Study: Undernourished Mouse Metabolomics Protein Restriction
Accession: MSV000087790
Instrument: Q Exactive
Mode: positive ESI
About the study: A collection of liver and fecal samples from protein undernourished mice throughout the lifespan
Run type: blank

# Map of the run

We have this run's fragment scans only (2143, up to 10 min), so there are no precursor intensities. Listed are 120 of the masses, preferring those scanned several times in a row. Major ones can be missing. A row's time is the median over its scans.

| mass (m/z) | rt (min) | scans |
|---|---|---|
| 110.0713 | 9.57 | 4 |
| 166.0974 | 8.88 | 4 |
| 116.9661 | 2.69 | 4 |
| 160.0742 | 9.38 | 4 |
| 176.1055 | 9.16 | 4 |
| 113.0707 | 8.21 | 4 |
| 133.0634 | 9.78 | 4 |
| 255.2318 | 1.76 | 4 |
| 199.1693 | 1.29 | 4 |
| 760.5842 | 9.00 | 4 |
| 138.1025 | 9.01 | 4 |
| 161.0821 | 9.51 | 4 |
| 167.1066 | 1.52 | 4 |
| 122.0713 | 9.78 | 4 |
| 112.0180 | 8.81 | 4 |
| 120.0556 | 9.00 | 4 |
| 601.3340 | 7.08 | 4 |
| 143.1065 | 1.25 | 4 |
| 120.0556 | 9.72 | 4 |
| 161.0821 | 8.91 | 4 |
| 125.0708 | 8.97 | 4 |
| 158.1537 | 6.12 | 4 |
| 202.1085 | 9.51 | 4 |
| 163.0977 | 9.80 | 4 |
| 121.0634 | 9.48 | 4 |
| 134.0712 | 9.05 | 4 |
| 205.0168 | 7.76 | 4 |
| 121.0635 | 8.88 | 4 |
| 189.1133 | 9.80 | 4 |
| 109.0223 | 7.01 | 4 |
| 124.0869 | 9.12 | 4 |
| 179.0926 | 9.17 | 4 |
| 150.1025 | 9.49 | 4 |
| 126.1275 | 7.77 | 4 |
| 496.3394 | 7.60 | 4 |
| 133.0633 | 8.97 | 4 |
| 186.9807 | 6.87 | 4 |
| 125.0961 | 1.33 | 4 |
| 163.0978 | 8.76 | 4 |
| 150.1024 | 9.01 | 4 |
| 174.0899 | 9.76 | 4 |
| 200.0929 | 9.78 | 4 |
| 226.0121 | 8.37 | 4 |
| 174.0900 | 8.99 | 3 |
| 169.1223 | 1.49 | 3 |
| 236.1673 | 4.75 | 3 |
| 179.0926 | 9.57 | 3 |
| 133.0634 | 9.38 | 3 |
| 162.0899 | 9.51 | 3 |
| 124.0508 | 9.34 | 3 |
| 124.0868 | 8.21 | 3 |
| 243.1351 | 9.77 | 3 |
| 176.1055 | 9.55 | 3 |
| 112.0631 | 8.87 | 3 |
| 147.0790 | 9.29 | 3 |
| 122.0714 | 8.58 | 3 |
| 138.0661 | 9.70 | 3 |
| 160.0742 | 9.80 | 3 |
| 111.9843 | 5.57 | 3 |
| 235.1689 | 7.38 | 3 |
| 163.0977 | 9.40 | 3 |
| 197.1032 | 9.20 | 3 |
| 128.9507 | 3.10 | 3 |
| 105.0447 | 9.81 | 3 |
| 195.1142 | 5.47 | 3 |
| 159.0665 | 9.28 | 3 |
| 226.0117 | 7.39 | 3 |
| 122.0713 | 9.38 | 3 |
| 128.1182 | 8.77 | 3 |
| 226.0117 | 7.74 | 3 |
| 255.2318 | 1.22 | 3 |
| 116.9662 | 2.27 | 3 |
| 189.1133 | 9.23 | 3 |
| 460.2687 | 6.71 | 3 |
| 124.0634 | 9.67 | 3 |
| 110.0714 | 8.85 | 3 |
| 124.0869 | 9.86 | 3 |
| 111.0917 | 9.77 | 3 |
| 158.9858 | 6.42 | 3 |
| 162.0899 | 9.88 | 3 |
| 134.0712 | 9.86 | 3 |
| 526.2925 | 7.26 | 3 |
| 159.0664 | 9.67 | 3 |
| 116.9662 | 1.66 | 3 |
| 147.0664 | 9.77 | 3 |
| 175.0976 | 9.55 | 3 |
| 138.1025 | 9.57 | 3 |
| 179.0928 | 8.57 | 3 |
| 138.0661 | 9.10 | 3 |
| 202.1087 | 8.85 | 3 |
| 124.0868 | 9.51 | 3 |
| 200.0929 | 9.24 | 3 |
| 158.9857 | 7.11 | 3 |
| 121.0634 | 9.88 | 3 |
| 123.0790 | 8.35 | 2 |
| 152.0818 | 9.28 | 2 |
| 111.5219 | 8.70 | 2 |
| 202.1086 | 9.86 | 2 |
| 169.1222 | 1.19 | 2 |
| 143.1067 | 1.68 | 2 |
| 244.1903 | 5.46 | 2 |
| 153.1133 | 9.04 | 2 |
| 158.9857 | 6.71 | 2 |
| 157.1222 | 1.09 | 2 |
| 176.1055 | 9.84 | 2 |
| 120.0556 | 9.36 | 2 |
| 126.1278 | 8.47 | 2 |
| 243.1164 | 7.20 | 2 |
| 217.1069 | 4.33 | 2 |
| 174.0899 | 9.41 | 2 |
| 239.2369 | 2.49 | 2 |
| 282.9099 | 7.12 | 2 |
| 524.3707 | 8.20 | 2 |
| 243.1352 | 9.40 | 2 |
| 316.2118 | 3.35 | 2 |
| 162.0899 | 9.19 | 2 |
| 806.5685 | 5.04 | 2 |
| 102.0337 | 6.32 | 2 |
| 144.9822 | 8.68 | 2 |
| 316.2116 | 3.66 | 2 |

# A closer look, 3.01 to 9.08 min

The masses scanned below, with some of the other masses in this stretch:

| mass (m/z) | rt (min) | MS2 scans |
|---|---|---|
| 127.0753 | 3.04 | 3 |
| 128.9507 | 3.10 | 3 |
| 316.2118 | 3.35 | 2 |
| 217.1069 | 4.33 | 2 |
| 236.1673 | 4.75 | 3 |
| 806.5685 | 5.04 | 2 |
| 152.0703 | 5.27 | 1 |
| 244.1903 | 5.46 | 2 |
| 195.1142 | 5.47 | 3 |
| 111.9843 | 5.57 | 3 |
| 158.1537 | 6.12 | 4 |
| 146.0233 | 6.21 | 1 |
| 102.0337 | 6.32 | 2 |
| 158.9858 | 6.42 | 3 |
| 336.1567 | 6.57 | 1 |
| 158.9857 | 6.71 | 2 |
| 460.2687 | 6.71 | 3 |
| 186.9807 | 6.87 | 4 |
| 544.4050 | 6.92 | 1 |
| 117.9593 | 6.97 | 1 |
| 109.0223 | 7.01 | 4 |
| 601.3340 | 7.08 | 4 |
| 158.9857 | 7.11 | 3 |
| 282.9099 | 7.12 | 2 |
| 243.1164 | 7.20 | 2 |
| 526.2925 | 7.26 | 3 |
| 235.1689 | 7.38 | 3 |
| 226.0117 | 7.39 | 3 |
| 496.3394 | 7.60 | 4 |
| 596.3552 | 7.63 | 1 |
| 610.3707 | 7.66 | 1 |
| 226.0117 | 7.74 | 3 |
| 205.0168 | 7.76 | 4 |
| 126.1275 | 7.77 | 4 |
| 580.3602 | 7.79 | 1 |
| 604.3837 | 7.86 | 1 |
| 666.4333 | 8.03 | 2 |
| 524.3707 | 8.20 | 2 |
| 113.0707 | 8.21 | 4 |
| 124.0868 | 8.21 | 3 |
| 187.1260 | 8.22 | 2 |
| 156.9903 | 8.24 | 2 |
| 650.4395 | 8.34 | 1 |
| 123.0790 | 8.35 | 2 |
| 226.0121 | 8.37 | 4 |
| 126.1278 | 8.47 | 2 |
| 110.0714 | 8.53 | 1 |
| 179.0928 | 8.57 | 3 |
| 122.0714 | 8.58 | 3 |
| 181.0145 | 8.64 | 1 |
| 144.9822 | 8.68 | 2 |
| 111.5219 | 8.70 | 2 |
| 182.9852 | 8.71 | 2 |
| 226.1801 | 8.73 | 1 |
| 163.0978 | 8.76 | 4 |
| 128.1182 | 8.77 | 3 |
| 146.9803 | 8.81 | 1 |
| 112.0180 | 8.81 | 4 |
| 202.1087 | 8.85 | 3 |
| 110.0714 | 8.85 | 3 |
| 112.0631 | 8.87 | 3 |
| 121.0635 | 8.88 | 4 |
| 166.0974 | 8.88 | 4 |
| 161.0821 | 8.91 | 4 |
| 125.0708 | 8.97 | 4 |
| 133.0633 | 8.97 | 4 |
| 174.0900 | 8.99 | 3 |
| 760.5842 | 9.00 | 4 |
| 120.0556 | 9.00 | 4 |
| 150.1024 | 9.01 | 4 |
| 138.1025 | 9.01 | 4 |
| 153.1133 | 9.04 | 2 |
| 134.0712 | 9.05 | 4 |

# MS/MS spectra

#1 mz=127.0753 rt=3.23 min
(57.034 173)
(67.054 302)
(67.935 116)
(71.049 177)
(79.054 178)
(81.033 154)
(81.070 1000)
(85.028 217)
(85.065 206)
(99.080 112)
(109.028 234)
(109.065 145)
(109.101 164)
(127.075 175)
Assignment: C7H11O2+; most likely C7H10O2 as [M+H]+. No structure assigned.
Peaks: 57.034: C3H5O+ (C4H6O lost); 67.054: C5H7+ (C2H4O2 lost); 71.049: C4H7O+ (C3H4O lost); 79.054: C6H7+ (CH4O2 lost); 81.033: C5H5O+ (C2H6O lost); 81.070: C6H9+ (CH2O2 lost); 85.028: C4H5O2+ (C3H6 lost); 85.065: C5H9O+ (C2H2O lost); 99.080: C6H11O+ (CO lost); 109.065: C7H9O+ (H2O lost); 127.075: C7H11O2+ (precursor)

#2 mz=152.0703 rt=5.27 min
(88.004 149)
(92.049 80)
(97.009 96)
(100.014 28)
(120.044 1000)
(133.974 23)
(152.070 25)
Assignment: Likely Methyl anthranilate, COC(=O)c1ccccc1N (C8H9NO2, [M+H]+).
Chance of each structure for C8H9NO2 [M+H]+: Methyl anthranilate, COC(=O)c1ccccc1N, p=73%; not listed, p=27%
Peaks: 92.049: C6H6N+ (piece *c1ccccc1N); 120.044: C7H6NO+ (CH4O lost); 152.070: C8H10NO2+ (precursor)

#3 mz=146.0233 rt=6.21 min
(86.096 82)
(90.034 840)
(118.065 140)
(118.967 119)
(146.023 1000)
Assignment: C8H4NO2+; most likely C8H3NO2 as [M+H]+. No structure assigned.
Peaks: 90.034: C6H4N+ (C2O2 lost); 146.023: C8H4NO2+ (precursor)

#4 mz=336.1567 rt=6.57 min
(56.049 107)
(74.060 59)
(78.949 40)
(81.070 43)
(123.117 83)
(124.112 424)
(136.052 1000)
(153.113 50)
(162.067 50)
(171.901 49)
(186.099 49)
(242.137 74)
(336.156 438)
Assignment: Ion formula probably C15H27ClNO5+.
Chance of each structure for C15H26ClNO5 [M+H]+: CC1(C)CC(OC(=O)CCC(=O)O)CC(C)(C)N1OCCCl (in silico), p=15%; not listed, p=85%
Peaks: 56.049: C3H6N+; 74.060: C3H8NO+; 81.070: C6H9+; 123.117: C9H15+; 124.112: C8H14N+; 136.052: C5H11ClNO+; 162.067: C7H13ClNO+; 242.137: C12H20NO4+ (C3H7ClO lost); 336.156: C15H27ClNO5+ (precursor)

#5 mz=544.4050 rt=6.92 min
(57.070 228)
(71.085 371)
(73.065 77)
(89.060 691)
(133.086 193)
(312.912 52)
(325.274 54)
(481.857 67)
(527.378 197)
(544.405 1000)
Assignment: [M+NH4]+ of C26H54O10; best candidate, uncertain: CCCCCCCCOCCOCCOCCOCCOCCOCCOCCOCCOCCO. Class: Organooxygen compounds.
Chance of each structure for C26H54O10 [M+NH4]+: CCCCCCCCOCCOCCOCCOCCOCCOCCOCCOCCOCCO, p=55%; CCCCC(CC)COCCOCCOCCOCCOCCOCCOCCOCCOCCO, p=7%; not listed, p=38%
Peaks: 57.070: C4H9+; 71.085: C5H11+; 73.065: C4H9O+; 89.060: C4H9O2+; 133.086: C6H13O3+; 527.378: C26H55O10+ (NH3 lost); 544.405: C26H58NO10+ (precursor)

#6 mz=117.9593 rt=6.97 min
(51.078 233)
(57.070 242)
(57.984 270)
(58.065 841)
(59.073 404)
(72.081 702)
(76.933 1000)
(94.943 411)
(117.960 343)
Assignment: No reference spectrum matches. No confident formula.

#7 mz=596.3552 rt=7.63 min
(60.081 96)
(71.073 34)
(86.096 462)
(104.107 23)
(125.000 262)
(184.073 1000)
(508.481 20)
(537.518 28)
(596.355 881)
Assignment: Likely the lipid PC 20:1;O2 (C28H54NO10P, [M+H]+).
Peaks: 60.081: C3H10N+; 86.096: C5H12N+; 125.000: C2H6O4P+; 184.073: C5H15NO4P+; 596.355: C28H55NO10P+ (precursor)

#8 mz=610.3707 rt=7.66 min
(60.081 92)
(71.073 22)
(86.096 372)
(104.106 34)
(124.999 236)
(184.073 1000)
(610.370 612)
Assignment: A weak lead: PC 21:1;O2, C29H56NO10P, [M+H]+.
Peaks: 60.081: C3H10N+; 86.096: C5H12N+; 124.999: C2H6O4P+; 184.073: C5H15NO4P+; 610.370: C29H57NO10P+ (precursor)

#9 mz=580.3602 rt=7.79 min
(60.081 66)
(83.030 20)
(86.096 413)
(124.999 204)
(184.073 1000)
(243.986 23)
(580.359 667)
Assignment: C28H55NO9P+; most likely C28H54NO9P as [M+H]+. No structure assigned. Class: Glycerophospholipids.
Peaks: 60.081: C3H10N+; 86.096: C5H12N+; 124.999: C2H6O4P+; 184.073: C5H15NO4P+; 580.359: C28H55NO9P+ (precursor)

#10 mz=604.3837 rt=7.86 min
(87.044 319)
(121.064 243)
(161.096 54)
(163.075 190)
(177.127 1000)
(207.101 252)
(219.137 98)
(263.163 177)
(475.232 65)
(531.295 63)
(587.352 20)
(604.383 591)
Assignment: Likely Cc1cc(CCC(=O)OCCOCCOCCOC(=O)CCc2cc(C)c(O)c(C(C)(C)C)c2)cc(C(C)(C)C)c1O (C34H50O8, [M+NH4]+). Class: Benzene and substituted derivatives.
Chance of each structure for C34H50O8 [M+NH4]+: Cc1cc(CCC(=O)OCCOCCOCCOC(=O)CCc2cc(C)c(O)c(C(C)(C)C)c2)cc(C(C)(C)C)c1O, p=83%; not listed, p=17%
Peaks: 87.044: C4H7O2+; 121.064: C8H9O+; 161.096: C11H13O+; 163.075: C10H11O2+; 177.127: C12H17O+ (piece *Cc1cc(C)c(O)c(C(C)(C)C)c1); 207.101: C12H15O3+; 219.137: C14H19O2+ (piece *C(=O)CCc1cc(C)c(O)c(C(C)(C)C)c1); 263.163: C16H23O3+ (piece *CCOC(=O)CCc1cc(C)c(O)c(C(C)(C)C)c1); 475.232: C26H35O8+; 531.295: C30H43O8+ (C4H11N lost); 604.383: C34H54NO8+ (precursor)

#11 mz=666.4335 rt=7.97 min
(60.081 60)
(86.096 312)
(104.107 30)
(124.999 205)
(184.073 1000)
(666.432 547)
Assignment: A weak lead: PC 25:1;O2, C33H64NO10P, [M+H]+.
Peaks: 60.081: C3H10N+; 86.096: C5H12N+; 124.999: C2H6O4P+; 184.073: C5H15NO4P+; 666.432: C33H65NO10P+ (precursor)

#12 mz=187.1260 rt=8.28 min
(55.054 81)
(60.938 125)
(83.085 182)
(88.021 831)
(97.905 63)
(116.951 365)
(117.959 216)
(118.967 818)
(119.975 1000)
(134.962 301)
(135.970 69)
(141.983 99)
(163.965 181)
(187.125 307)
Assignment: Ion formula probably C9H19N2S+. Some main peaks are unassigned, so the spectrum may be mixed.

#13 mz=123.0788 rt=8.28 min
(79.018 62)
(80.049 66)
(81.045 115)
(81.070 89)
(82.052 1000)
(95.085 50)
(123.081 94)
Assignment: Ion formula probably C8H11O+. Some main peaks are unassigned, so the spectrum may be mixed.

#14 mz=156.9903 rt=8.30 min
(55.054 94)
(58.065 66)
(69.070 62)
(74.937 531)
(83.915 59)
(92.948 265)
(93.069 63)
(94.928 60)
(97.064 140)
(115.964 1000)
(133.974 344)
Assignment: Likely inorganic or metal-containing ion.

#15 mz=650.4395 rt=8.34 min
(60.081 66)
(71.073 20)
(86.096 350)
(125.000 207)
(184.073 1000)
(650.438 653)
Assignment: Likely the lipid PC 25:1;O (C33H65NO9P, [M]+).
Peaks: 60.081: C3H10N+; 86.096: C5H12N+; 125.000: C2H6O4P+; 184.073: C5H15NO4P+; 650.438: C33H65NO9P+ (precursor)

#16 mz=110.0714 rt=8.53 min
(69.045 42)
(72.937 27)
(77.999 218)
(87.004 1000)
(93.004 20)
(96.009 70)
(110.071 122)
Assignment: The ion is C5H8N3+. A better scan would help confirm this. Some main peaks are unassigned, so the spectrum may be mixed.

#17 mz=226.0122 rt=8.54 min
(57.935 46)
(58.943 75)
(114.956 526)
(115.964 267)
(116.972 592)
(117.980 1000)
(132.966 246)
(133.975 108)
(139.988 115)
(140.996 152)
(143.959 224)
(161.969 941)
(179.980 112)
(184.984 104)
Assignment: Likely inorganic or metal-containing ion.

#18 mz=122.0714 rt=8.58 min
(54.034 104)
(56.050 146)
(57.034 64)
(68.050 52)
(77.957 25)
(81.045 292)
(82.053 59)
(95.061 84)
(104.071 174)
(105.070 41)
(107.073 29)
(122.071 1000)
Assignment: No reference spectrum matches. No confident formula. Losses from the precursor: HCN to 95.061. By mass alone: 105.070 C8H9+, 95.061 C5H7N2+, 81.045 C4H5N2+, 68.050 C4H6N+, 57.034 C3H5O+, 54.034 C3H4N+.

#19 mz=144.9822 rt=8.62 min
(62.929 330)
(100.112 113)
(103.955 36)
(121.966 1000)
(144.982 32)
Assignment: Likely inorganic or metal-containing ion.

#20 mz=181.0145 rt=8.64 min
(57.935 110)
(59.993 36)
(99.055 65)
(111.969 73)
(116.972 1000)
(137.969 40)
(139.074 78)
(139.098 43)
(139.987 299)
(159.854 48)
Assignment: Likely inorganic or metal-containing ion.

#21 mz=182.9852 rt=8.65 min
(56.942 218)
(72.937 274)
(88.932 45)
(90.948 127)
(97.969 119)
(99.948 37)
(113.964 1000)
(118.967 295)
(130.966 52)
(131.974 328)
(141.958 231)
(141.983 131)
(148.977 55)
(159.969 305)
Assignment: Likely inorganic or metal-containing ion.

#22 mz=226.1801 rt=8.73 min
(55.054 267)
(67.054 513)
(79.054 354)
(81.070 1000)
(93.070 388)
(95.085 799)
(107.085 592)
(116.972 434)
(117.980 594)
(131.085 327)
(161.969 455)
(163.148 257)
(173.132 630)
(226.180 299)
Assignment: The ion is C13H24NO2+. A better scan would help confirm this.
Peaks: 55.054: C4H7+; 67.054: C5H7+; 79.054: C6H7+; 81.070: C6H9+; 93.070: C7H9+; 95.085: C7H11+; 107.085: C8H11+; 131.085: C10H11+; 163.148: C12H19+ (CH5NO2 lost); 173.132: C13H17+ (2 H2O + NH3 lost); 226.180: C13H24NO2+ (precursor)

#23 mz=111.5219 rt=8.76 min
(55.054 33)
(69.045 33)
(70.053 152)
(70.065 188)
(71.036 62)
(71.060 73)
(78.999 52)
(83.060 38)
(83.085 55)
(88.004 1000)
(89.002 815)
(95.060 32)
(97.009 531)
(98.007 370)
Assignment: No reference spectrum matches. No confident formula.

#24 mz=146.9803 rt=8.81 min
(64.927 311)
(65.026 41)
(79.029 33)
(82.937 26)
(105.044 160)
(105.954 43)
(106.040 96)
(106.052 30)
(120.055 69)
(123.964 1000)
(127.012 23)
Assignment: Likely magnesium adduct ion: MgC2H4N2O2Cl+.

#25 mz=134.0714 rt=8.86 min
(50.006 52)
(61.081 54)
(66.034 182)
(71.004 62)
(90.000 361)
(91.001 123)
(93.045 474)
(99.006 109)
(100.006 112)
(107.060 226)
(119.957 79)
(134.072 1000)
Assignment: The ion is C7H8N3+.

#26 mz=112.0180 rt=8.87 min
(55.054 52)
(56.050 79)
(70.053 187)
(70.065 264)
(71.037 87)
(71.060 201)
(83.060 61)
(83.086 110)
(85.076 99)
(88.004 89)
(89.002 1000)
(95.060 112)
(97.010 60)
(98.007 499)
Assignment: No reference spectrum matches. No confident formula.

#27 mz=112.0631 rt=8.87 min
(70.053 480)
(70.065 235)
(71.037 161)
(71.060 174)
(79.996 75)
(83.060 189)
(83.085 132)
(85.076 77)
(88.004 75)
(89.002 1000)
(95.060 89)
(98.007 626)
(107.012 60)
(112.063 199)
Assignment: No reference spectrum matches. No confident formula. Losses from the precursor: C2H2O to 70.053. By mass alone: 95.060 C5H7N2+, 83.060 C4H7N2+, 71.060 C3H7N2+, 70.065 C4H8N+.

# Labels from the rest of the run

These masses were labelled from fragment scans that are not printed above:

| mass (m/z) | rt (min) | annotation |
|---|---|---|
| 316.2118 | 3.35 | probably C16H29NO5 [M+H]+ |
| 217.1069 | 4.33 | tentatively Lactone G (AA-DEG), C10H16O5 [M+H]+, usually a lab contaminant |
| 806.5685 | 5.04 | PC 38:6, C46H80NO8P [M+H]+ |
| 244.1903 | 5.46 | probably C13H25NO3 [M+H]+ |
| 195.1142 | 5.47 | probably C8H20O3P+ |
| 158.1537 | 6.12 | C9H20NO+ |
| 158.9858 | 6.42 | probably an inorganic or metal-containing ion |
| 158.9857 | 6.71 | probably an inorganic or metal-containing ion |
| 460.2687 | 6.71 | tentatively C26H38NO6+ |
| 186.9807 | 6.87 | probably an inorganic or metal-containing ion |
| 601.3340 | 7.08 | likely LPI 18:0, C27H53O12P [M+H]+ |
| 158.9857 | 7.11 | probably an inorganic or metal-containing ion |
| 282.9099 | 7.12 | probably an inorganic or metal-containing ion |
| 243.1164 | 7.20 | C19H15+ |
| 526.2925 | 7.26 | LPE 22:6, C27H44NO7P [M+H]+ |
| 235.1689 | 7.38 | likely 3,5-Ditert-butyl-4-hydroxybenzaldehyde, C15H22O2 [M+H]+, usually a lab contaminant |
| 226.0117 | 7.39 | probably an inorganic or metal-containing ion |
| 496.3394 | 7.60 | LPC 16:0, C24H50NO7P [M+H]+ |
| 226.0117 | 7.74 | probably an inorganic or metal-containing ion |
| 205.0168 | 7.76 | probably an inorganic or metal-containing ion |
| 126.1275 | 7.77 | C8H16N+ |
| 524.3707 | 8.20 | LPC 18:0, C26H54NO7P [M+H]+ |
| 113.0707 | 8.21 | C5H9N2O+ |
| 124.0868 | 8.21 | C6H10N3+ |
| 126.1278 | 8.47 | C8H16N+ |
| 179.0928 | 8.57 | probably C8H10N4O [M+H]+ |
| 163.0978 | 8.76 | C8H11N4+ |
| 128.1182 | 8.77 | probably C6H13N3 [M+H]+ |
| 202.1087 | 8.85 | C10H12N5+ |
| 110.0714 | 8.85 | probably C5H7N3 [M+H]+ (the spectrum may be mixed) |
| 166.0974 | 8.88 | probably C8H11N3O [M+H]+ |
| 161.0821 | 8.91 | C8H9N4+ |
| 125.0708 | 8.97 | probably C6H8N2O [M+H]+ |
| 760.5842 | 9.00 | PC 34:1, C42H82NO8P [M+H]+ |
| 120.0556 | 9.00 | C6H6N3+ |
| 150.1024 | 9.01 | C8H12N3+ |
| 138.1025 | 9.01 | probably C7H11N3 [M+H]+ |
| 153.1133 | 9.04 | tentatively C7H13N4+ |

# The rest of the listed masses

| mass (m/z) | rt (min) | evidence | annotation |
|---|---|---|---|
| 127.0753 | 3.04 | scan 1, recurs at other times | probably C7H10O2 [M+H]+ (perhaps background, or a peak's tail) |
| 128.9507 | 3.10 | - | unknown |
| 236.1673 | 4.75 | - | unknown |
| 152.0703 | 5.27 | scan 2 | likely Methyl anthranilate, C8H9NO2 [M+H]+ |
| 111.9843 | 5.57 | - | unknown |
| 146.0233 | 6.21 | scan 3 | probably C8H3NO2 [M+H]+ |
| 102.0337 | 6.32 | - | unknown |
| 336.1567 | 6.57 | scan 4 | tentatively C15H27ClNO5+ |
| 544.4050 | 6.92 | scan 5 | tentatively CCCCCCCCOCCOCCOCCOCCOCCOCCOCCOCCOCCO, C26H54O10 [M+NH4]+, usually a lab contaminant |
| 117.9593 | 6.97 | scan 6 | unknown |
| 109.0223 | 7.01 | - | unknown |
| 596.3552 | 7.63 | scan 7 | likely PC 20:1;O2, C28H54NO10P [M+H]+ |
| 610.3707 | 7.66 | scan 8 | tentatively PC 21:1;O2, C29H56NO10P [M+H]+ |
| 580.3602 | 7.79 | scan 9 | probably C28H54NO9P [M+H]+ |
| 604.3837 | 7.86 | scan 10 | likely Cc1cc(CCC(=O)OCCOCCOCCOC(=O)CCc2cc(C)c(O)c(C(C)(C)C)c2)cc(C(C)(C)C)c1O, C34H50O8 [M+NH4]+, usually a lab contaminant |
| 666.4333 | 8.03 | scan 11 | tentatively PC 25:1;O2, C33H64NO10P [M+H]+ |
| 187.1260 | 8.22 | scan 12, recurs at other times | tentatively C9H19N2S+ (the spectrum may be mixed) (perhaps background, or a peak's tail) |
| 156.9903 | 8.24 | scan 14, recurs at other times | probably an inorganic or metal-containing ion (perhaps background, or a peak's tail) |
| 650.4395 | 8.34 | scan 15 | likely PC 25:1;O, C33H65NO9P [M]+ |
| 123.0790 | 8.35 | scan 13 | tentatively C8H11O+ (the spectrum may be mixed) |
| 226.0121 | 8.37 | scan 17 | probably an inorganic or metal-containing ion |
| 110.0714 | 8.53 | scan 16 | probably C5H8N3+ (the spectrum may be mixed) |
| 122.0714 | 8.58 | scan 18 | unknown |
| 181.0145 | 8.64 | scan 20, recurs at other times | probably an inorganic or metal-containing ion (perhaps background, or a peak's tail) |
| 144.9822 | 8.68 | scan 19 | probably an inorganic or metal-containing ion |
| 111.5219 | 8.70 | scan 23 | unknown |
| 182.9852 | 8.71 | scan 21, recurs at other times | probably an inorganic or metal-containing ion (perhaps background, or a peak's tail) |
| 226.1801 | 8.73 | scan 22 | probably C13H24NO2+ |
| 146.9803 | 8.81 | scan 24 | probably a magnesium adduct ion |
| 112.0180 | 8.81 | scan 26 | unknown |
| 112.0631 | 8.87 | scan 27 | unknown |
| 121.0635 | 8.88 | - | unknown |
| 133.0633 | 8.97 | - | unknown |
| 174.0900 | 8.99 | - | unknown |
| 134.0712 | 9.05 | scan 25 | probably C7H8N3+ |